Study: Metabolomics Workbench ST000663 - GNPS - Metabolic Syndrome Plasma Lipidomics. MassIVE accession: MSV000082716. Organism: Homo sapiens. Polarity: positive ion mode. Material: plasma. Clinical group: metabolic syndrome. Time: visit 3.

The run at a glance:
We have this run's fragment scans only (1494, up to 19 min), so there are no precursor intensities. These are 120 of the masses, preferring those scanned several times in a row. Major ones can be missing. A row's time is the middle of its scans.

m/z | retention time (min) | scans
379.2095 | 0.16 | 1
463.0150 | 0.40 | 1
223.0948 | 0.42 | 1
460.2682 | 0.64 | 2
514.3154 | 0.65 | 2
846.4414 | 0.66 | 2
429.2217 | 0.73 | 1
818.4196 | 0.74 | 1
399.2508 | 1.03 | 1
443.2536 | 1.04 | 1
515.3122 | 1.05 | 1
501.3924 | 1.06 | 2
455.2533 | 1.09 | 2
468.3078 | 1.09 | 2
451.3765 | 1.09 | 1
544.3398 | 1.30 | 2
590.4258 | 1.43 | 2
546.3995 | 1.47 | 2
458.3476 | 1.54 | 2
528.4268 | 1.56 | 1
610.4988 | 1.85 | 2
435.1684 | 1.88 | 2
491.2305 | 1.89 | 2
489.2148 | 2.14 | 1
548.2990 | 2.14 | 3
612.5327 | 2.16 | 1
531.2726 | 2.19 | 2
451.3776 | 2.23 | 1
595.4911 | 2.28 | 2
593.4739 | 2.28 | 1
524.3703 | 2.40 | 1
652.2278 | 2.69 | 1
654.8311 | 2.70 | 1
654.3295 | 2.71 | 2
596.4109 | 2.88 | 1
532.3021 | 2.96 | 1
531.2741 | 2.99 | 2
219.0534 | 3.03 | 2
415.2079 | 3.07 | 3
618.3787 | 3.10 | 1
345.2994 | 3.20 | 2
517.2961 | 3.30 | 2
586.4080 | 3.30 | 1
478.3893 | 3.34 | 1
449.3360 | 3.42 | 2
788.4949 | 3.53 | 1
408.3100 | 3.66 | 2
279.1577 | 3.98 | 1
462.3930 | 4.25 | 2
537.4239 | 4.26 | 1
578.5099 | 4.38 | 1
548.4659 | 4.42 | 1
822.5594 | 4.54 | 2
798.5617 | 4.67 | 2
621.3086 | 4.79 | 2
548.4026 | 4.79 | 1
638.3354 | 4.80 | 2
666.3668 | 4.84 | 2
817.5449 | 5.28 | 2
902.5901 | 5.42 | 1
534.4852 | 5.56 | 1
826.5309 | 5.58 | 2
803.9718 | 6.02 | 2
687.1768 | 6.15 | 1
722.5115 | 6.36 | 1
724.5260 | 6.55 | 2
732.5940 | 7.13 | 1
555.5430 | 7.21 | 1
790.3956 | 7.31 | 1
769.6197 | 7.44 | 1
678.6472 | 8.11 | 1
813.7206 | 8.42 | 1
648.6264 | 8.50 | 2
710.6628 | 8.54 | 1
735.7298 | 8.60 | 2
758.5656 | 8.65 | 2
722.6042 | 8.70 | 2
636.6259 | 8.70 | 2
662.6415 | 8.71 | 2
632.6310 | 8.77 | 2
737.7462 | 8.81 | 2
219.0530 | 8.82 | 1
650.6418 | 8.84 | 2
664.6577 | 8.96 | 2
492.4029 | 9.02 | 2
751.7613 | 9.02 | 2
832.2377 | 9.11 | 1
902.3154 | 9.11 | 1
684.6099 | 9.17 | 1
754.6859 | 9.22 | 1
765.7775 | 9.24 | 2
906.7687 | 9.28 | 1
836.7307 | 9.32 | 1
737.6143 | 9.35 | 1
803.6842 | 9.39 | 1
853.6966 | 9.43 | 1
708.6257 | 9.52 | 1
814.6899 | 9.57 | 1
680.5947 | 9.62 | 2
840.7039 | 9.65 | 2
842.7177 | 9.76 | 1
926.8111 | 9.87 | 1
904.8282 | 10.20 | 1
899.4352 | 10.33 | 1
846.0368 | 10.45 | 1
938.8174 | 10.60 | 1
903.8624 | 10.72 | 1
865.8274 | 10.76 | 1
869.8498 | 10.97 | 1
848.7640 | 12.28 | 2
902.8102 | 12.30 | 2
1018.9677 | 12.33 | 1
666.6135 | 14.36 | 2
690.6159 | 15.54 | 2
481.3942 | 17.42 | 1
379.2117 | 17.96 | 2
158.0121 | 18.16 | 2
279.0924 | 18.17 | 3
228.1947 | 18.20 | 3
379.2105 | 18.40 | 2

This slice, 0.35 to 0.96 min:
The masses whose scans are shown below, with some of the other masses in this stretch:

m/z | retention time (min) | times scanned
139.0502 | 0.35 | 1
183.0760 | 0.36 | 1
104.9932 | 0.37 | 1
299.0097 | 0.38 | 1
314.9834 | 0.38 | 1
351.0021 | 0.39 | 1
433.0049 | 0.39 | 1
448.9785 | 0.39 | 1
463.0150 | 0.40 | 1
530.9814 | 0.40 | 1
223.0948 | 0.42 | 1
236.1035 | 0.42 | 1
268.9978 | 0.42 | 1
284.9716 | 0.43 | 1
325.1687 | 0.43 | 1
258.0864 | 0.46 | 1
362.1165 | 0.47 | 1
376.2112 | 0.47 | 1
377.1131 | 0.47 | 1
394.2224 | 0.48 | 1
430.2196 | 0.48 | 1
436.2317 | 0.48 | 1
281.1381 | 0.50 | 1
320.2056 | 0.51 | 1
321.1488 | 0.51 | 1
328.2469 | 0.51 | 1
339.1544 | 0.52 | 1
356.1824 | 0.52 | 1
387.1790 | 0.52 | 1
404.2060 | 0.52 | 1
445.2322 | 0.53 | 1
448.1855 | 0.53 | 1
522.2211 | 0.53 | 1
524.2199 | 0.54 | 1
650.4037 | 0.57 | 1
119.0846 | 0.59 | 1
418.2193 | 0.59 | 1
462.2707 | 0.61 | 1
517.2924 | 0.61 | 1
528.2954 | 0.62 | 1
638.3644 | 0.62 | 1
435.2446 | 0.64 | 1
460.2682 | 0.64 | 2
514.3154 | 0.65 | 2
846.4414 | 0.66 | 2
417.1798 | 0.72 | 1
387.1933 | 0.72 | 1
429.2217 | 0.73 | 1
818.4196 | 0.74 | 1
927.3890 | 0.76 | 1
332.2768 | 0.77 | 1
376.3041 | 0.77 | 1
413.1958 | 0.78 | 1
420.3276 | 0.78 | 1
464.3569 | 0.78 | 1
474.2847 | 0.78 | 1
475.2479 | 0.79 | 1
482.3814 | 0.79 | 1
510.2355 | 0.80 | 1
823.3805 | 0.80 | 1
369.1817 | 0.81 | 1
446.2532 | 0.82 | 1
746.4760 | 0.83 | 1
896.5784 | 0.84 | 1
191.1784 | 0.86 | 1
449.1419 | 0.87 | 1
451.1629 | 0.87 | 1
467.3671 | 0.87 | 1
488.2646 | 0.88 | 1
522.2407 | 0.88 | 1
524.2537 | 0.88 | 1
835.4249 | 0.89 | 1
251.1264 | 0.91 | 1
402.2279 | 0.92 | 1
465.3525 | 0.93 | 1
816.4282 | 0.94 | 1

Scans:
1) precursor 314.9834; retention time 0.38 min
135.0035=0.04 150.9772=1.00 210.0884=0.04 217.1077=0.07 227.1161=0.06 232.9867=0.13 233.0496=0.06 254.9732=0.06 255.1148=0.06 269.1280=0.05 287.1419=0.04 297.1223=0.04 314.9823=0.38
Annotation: Reads as inorganic or metal-containing ion. (p = 0.80)

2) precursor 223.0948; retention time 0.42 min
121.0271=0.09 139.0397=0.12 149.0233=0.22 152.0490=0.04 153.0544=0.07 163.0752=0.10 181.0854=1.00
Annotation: Ion formula C12H15O4+; adduct and structure open. (p = 1.00).
Peak assignments: 139.0397 C7H7O3+ (C5H8O lost); 149.0233 C8H5O3+ (C4H10O lost); 153.0544 C8H9O3+ (C4H6O lost); 163.0752 C10H11O2+ (C2H4O2 lost); 181.0854 C10H13O3+ (C2H2O lost)

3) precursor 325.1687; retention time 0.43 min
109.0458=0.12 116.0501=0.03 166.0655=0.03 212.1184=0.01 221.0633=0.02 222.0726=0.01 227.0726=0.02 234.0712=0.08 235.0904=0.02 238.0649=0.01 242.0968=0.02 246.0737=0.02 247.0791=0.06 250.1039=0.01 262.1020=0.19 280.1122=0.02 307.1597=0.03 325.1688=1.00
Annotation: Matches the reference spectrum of Citalopram. Formula C20H21FN2O, ion [M+H]+, structure CN(C)CCCC1(c2ccc(F)cc2)OCc2cc(C#N)ccc21. Class: Benzenoids > Benzene and substituted derivatives.
Peak assignments: 109.0458 C7H6F+ fluorobenzyl; 221.0633 C15H8FN+•; 222.0726 C15H9FN+ (C5H13NO lost); 235.0904 C17H12F+ (C3H10N2O lost); 238.0649 C15H9FNO+ (*C1(c2ccc(F)cc2)OCc2cc(C#N)ccc21); 242.0968 C15H13FNO+ (C5H9N lost); 247.0791 C17H10FN+•; 250.1039 C17H13FN+ (C3H9NO lost); 262.1020 C18H13FN+; 280.1122 C18H15FNO+ (C2H7N lost); 307.1597 C20H20FN2+ (H2O lost); 325.1688 C20H22FN2O+ precursor

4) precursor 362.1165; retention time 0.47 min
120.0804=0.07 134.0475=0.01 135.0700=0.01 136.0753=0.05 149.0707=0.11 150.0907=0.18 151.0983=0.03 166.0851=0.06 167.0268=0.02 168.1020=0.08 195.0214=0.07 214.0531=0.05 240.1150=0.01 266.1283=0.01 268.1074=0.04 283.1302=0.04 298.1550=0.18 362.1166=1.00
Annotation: Level 3: C17H19N3O4S | [M+H]+ | Omeprazole sulfone or isomer | COc1ccc2[nH]c(S(=O)(=O)Cc3ncc(C)c(OC)c3C)nc2c1. Compound class: Organoheterocyclic compounds / Benzimidazoles.
Peak assignments: 120.0804 C8H10N+; 136.0753 C8H10NO+; 149.0707 C8H9N2O+; 150.0907 C9H12NO+; 151.0983 C9H13NO+•; 168.1020 C9H14NO2+ (C8H6N2O2S lost); 195.0214 C8H7N2O2S+ (C9H13NO2 lost); 214.0531 C9H12NO3S+ (C8H8N2O lost); 283.1302 C16H17N3O2+•; 298.1550 C17H20N3O2+ (O2S lost); 362.1166 C17H20N3O4S+ precursor

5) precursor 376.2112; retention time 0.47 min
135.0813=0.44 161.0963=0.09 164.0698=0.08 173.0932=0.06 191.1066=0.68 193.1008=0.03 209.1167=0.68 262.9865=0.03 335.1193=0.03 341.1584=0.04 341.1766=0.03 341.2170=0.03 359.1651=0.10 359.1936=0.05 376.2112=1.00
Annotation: Tentative: Bisphenol A (2,3-dihydroxypropyl) glycidyl ether (C21H26O5, [M+NH4]+), CC(C)(c1ccc(OCC(O)CO)cc1)c1ccc(OCC2CO2)cc1, or a close isomer.
Peak assignments: 135.0813 C9H11O+; 161.0963 C11H13O+; 191.1066 C12H15O2+ (C9H15NO3 lost); 209.1167 C12H17O3+ (C9H13NO2 lost); 376.2112 C21H30NO5+ precursor

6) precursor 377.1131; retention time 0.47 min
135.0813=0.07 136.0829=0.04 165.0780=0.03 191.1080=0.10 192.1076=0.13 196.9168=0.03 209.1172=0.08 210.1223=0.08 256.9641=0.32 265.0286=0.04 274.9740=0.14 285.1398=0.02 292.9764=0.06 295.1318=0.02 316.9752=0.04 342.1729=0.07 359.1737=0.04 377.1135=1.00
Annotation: Ion formula probably C21H22KO4+. This ion alone may not settle the call.

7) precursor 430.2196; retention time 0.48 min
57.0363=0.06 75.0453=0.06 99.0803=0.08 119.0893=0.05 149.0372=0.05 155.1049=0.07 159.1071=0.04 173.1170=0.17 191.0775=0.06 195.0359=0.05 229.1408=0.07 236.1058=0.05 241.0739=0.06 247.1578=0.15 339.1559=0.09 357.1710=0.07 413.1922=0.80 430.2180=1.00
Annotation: Low-mass fragments fit 75.0453 C3H7O2+.

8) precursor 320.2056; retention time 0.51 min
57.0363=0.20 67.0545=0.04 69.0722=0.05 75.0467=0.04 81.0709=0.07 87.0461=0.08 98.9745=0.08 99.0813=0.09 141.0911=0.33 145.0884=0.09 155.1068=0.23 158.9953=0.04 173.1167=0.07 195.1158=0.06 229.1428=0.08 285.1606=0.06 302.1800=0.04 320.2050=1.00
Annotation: Ion formula C15H30NO6+; adduct and structure open. (p = 0.93).
Peak assignments: 67.0545 C5H7+; 81.0709 C6H9+; 99.0813 C6H11O+; 141.0911 C8H13O2+ (C7H17NO4 lost); 155.1068 C9H15O2+ (C6H15NO4 lost); 173.1167 C9H17O3+ (C6H13NO3 lost); 229.1428 C12H21O4+ (C3H9NO2 lost); 320.2050 C15H30NO6+ precursor

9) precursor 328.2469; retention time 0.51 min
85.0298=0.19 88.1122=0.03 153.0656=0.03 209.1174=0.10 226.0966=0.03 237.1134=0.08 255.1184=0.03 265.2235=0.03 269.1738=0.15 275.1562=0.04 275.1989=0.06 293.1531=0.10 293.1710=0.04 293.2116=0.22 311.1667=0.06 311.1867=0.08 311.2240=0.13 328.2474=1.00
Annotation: Ion formula C18H34NO4+; adduct and structure open. (p = 0.95).
Peak assignments: 85.0298 C4H5O2+; 88.1122 C5H14N+; 269.1738 C15H25O4+ (C3H9N lost); 275.1989 C18H27O2+ (2 H2O + NH3 lost); 293.2116 C18H29O3+ (H2O + NH3 lost); 311.2240 C18H31O4+ (NH3 lost); 328.2474 C18H34NO4+ precursor

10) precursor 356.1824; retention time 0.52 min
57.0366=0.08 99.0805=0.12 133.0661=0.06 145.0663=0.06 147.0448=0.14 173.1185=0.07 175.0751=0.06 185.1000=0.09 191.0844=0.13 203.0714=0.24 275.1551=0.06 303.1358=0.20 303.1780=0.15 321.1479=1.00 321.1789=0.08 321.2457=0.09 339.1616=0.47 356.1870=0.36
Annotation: Ion formula probably C21H26NO4+. (p = 0.85).
Peak assignments: 99.0805 C6H11O+; 133.0661 C9H9O+; 147.0448 C9H7O2+; 173.1185 C9H17O3+ (C12H9NO lost); 175.0751 C11H11O2+ (C10H15NO2 lost); 191.0844 C15H11+ (C6H15NO4 lost); 203.0714 C12H11O3+ (C9H15NO lost); 321.1479 C21H21O3+ (H2O + NH3 lost); 339.1616 C21H23O4+ (NH3 lost); 356.1870 C21H26NO4+ precursor

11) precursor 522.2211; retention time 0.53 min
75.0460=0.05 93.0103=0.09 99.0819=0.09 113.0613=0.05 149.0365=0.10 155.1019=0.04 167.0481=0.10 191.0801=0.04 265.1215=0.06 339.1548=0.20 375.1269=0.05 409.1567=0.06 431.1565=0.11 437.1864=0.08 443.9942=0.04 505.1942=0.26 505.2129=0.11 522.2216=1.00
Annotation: No annotation.

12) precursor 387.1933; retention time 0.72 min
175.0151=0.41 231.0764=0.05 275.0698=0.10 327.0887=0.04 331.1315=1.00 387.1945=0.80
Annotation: Ion formula probably C19H32O6P+. (p = 0.66).
Candidates for C19H31O6P [M+H]+, with the chance of each: 0.18 CC(C)(C)c1ccc(OP2(=O)OCC(CO)(CO)CO2)c(C(C)(C)C)c1 (in silico); 0.82 not listed
Peak assignments: 175.0151 C6H8O4P+; 275.0698 C11H16O6P+ (C8H16 lost); 331.1315 C15H24O6P+ (C4H8 lost); 387.1945 C19H32O6P+ precursor

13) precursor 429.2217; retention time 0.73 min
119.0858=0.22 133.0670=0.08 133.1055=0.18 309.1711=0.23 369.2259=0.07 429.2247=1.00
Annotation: Ion formula probably C23H34NaO6+. This scan alone may not settle the call. (p = 0.74).
Peak assignments: 119.0858 C9H11+; 309.1711 C17H25O5+ (C6H9NaO lost); 429.2247 C23H34NaO6+ precursor

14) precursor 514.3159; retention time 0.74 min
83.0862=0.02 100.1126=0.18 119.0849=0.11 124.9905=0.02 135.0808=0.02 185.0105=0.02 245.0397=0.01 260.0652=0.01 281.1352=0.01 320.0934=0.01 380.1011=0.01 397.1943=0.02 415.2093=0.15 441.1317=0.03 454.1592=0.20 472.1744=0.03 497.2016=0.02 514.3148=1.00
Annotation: Low-mass fragments fit 100.1126 C6H14N+, 83.0862 C6H11+.

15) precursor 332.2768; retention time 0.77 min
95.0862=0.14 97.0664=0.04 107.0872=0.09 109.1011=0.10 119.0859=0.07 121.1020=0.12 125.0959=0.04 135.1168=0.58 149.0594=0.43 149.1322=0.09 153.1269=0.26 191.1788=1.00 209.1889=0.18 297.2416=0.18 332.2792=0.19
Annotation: Ion C18H38NO4+, likely [M+NH4]+ of C18H34O4; structure open.

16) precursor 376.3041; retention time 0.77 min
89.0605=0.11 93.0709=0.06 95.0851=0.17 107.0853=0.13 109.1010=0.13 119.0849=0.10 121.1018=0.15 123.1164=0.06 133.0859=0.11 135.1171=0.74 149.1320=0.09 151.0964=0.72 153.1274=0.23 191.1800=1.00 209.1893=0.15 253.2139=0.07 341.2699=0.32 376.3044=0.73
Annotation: Ion formula probably C20H42NO5+. (p = 0.75).
Peak assignments: 93.0709 C7H9+; 95.0851 C7H11+; 107.0853 C8H11+; 109.1010 C8H13+; 119.0849 C9H11+; 121.1018 C9H13+; 123.1164 C9H15+; 135.1171 C10H15+; 149.1320 C11H17+; 151.0964 C6H15O4+; 153.1274 C10H17O+; 191.1800 C14H23+; 341.2699 C20H37O4+ (H2O + NH3 lost); 376.3044 C20H42NO5+ precursor

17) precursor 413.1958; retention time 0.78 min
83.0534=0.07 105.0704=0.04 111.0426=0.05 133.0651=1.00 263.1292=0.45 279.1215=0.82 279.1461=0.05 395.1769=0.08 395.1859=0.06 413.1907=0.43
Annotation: Ion C24H29O6+, likely [M+H]+ of C24H28O6; structure open. (p = 0.88).
Peak assignments: 105.0704 C8H9+; 133.0651 C9H9O+; 263.1292 C15H19O4+ (C9H10O2 lost); 279.1215 C15H19O5+ (C9H10O lost); 395.1859 C24H27O5+ (H2O lost)

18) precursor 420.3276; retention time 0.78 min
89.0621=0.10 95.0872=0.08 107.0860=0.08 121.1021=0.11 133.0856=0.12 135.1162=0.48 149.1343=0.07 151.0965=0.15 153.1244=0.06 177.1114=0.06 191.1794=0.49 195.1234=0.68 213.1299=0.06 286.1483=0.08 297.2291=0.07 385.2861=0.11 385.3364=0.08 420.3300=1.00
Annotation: Ion C22H46NO6+, likely [M+NH4]+ of C22H42O6; structure open. (p = 0.79).
Peak assignments: 107.0860 C8H11+; 121.1021 C9H13+; 135.1162 C10H15+; 151.0965 C6H15O4+; 191.1794 C14H23+; 195.1234 C8H19O5+; 420.3300 C22H46NO6+ precursor

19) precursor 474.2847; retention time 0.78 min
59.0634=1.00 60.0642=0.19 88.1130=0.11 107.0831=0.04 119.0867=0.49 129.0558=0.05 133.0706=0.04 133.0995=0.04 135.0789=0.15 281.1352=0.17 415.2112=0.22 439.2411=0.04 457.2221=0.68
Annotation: Low-mass fragments fit 119.0867 C9H11+, 88.1130 C5H14N+.

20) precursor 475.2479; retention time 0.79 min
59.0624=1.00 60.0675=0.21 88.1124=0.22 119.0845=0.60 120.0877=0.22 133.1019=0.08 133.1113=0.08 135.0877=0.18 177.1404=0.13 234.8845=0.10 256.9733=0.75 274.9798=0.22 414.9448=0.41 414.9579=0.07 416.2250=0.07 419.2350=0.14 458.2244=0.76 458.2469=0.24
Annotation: Neutral losses: NH3 to 458.2244. Low-mass fragments fit 133.1019 C10H13+, 88.1124 C5H14N+.

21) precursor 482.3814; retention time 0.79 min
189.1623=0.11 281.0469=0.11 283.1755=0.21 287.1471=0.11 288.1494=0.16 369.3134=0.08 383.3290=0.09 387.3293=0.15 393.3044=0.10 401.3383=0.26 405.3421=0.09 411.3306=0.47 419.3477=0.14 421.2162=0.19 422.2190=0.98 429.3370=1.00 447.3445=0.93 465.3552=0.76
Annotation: Ion formula probably C28H52NO5+. This ion alone may not settle the call. (p = 0.58).
Peak assignments: 369.3134 C26H41O+; 383.3290 C27H43O+; 387.3293 C26H43O2+; 429.3370 C28H45O3+ (2 H2O + NH3 lost); 447.3445 C28H47O4+ (H2O + NH3 lost); 465.3552 C28H49O5+ (NH3 lost)

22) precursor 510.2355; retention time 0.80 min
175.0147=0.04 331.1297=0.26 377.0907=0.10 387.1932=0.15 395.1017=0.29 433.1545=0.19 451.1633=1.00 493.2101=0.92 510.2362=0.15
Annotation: Ion C22H42NO8P2+, likely [M+NH4]+ of C22H38O8P2; structure open. This scan alone may not settle the call. (p = 0.79).
Peak assignments: 175.0147 C6H8O4P+; 395.1017 C15H25O8P2+ (C7H17N lost); 433.1545 C19H31O7P2+; 451.1633 C19H33O8P2+ (C3H9N lost); 493.2101 C22H39O8P2+ (NH3 lost); 510.2362 C22H42NO8P2+ precursor

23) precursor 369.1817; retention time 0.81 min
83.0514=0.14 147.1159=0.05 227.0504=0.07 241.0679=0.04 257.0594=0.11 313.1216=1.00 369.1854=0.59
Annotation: Neutral losses: C4H8 to 313.1216. Formula candidates: C18H29N2O4S+ 0.16.

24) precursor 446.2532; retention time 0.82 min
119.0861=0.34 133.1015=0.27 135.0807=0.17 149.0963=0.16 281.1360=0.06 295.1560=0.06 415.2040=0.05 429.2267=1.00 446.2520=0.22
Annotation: Ion formula probably C25H36NO6+. This scan alone may not settle the call. (p = 0.68).
Candidates for C25H32O6 [M+NH4]+, with the chance of each: 0.08 Cc1ccc(C2OC(C(O)CO)C3OC(c4ccc(C)c(C)c4)OC(C)C3O2)cc1C; 0.06 Cc1ccc(C2OC3COC(c4ccc(C(C)C)cc4)OC3C(C(O)CO)O2)cc1C; 0.03 Cc1ccc(C2OCC3OC(c4ccc(C(C)C)cc4)OC(C(O)CO)C3O2)cc1C; 0.83 not listed
Peak assignments: 119.0861 C9H11+; 133.1015 C10H13+; 135.0807 C9H11O+; 149.0963 C10H13O+; 295.1560 C16H23O5+ (C9H13NO lost); 429.2267 C25H33O6+ (NH3 lost); 446.2520 C25H36NO6+ precursor

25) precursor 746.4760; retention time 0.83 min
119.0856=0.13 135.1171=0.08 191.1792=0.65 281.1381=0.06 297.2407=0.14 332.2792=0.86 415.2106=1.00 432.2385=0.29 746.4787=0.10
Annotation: Low-mass fragments fit 135.1171 C10H15+, 119.0856 C9H11+.

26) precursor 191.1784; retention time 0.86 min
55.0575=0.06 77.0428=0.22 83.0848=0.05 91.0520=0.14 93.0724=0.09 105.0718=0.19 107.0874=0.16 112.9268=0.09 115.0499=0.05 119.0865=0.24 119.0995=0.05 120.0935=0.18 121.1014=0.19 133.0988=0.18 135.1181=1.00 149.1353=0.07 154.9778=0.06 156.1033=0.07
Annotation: Ion formula C14H23+; adduct and structure open. This scan alone may not settle the call. (p = 0.97).
Peak assignments: 83.0848 C6H11+ (C8H12 lost); 119.0865 C9H11+ (C5H12 lost); 120.0935 C9H12+•; 121.1014 C9H13+ (C5H10 lost); 135.1181 C10H15+ (C4H8 lost)

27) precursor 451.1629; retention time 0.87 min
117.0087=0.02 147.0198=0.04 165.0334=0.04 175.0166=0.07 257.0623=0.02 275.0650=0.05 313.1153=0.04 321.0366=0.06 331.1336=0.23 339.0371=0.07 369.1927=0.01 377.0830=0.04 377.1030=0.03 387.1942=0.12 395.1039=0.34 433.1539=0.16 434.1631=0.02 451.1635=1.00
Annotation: Neutral losses: H2O to 433.1539, C4H8 to 395.1039. Formula candidates: C21H28N2O7P+ 0.11.

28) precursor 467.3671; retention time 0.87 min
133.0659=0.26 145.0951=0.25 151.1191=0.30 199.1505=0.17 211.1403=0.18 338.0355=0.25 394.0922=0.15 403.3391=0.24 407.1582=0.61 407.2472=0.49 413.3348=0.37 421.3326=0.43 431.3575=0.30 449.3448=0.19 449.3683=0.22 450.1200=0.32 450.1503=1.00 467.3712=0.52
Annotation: Ion formula probably C28H51O5+. This scan alone may not settle the call.

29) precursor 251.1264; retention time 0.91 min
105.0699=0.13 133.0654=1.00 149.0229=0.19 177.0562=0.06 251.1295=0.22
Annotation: Ion C14H19O4+, likely [M+H]+ of C14H18O4; structure open. (p = 0.81). Class: Benzene and substituted derivatives.
Peak assignments: 105.0699 C8H9+ (C6H10O4 lost); 133.0654 C9H9O+ (C5H10O3 lost); 149.0229 C8H5O3+ (C6H14O lost); 177.0562 C10H9O3+ (C4H10O lost); 251.1295 C14H19O4+ precursor

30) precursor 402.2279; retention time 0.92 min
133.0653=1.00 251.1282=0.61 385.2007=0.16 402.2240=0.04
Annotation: Ion formula probably C23H32NO5+. (p = 0.67).
Peak assignments: 133.0653 C9H9O+; 251.1282 C14H19O4+ (C9H13NO lost); 385.2007 C23H29O5+ (NH3 lost); 402.2240 C23H32NO5+ precursor

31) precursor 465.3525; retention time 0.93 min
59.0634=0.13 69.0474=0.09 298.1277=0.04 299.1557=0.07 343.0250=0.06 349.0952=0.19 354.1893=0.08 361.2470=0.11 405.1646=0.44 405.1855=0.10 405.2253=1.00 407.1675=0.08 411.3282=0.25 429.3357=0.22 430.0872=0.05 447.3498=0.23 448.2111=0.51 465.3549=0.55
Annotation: Ion formula probably C28H49O5+. This scan alone may not settle the call.

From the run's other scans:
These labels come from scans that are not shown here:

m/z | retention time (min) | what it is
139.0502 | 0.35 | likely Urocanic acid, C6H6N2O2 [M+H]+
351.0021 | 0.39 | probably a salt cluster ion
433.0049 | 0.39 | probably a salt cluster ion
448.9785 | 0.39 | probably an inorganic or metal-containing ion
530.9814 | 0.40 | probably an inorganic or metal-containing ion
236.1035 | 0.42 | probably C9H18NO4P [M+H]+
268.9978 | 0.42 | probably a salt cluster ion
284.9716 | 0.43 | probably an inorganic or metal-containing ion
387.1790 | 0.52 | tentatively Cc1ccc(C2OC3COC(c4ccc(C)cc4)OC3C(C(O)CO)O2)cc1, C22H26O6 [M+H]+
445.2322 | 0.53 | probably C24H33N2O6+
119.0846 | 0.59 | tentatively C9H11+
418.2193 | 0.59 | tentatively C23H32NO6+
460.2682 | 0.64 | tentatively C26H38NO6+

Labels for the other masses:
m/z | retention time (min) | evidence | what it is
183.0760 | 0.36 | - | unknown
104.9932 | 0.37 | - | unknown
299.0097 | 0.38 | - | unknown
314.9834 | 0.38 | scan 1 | probably an inorganic or metal-containing ion
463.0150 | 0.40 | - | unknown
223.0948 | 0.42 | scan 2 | C12H15O4+
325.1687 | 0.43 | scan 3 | putatively Citalopram, C20H21FN2O [M+H]+
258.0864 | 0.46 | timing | probably [M+Na]+ of the molecule that gives 236.1035 (C9H18NO4P)
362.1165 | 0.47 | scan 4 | tentatively Omeprazole sulfone or an isomer, C17H19N3O4S [M+H]+
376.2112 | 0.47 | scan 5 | tentatively Bisphenol A (2,3-dihydroxypropyl) glycidyl ether or an isomer, C21H26O5 [M+NH4]+, usually a lab contaminant
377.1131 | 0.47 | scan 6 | tentatively C21H22KO4+
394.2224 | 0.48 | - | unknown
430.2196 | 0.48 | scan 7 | unknown
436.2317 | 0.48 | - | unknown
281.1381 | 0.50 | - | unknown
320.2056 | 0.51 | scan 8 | C15H30NO6+
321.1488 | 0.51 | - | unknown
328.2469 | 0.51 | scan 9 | C18H34NO4+
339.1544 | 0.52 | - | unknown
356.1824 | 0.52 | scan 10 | tentatively C21H26NO4+
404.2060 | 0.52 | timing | probably [M+NH4]+ of the molecule that gives 387.1790 (C22H26O6)
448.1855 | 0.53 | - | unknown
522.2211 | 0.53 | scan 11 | unknown
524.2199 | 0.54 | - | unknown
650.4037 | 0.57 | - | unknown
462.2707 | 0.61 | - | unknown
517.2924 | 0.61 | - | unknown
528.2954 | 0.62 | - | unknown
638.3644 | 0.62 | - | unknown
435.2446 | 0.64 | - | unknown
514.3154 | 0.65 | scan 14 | unknown
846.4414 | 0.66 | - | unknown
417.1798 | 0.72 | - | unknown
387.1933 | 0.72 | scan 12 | tentatively C19H32O6P+
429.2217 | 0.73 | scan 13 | tentatively C23H34NaO6+
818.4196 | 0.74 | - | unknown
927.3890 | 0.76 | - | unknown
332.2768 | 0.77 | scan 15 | probably C18H34O4 [M+NH4]+
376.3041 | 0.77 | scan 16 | tentatively C20H42NO5+
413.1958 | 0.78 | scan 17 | probably C24H28O6 [M+H]+
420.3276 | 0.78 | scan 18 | probably C22H42O6 [M+NH4]+
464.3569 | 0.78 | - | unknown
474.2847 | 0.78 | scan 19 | unknown
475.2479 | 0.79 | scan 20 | unknown
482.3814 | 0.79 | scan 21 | tentatively C28H52NO5+
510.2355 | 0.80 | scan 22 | probably C22H38O8P2 [M+NH4]+
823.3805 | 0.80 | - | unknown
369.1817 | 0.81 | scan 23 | unknown
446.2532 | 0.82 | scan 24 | tentatively C25H36NO6+
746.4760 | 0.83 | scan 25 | unknown
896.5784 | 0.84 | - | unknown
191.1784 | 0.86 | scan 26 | probably C14H23+
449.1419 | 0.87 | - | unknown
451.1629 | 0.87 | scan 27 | unknown
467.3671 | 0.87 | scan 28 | tentatively C28H51O5+
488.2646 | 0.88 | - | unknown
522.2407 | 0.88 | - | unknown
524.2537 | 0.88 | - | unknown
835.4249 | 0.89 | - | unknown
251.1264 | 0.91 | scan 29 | probably C14H18O4 [M+H]+
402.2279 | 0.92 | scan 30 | tentatively C23H32NO5+
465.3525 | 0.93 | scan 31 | tentatively C28H49O5+
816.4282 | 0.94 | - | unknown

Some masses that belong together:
- At 0.42 min, 2 masses probably come from one molecule, C9H18NO4P: 236.1035 [M+H]+ and 258.0864 [M+Na]+.
- At 0.52 min, 2 masses probably come from one molecule, tentatively Cc1ccc(C2OC3COC(c4ccc(C)cc4)OC3C(C(O)CO)O2)cc1 (C22H26O6): 387.1790 [M+H]+ and 404.2060 [M+NH4]+.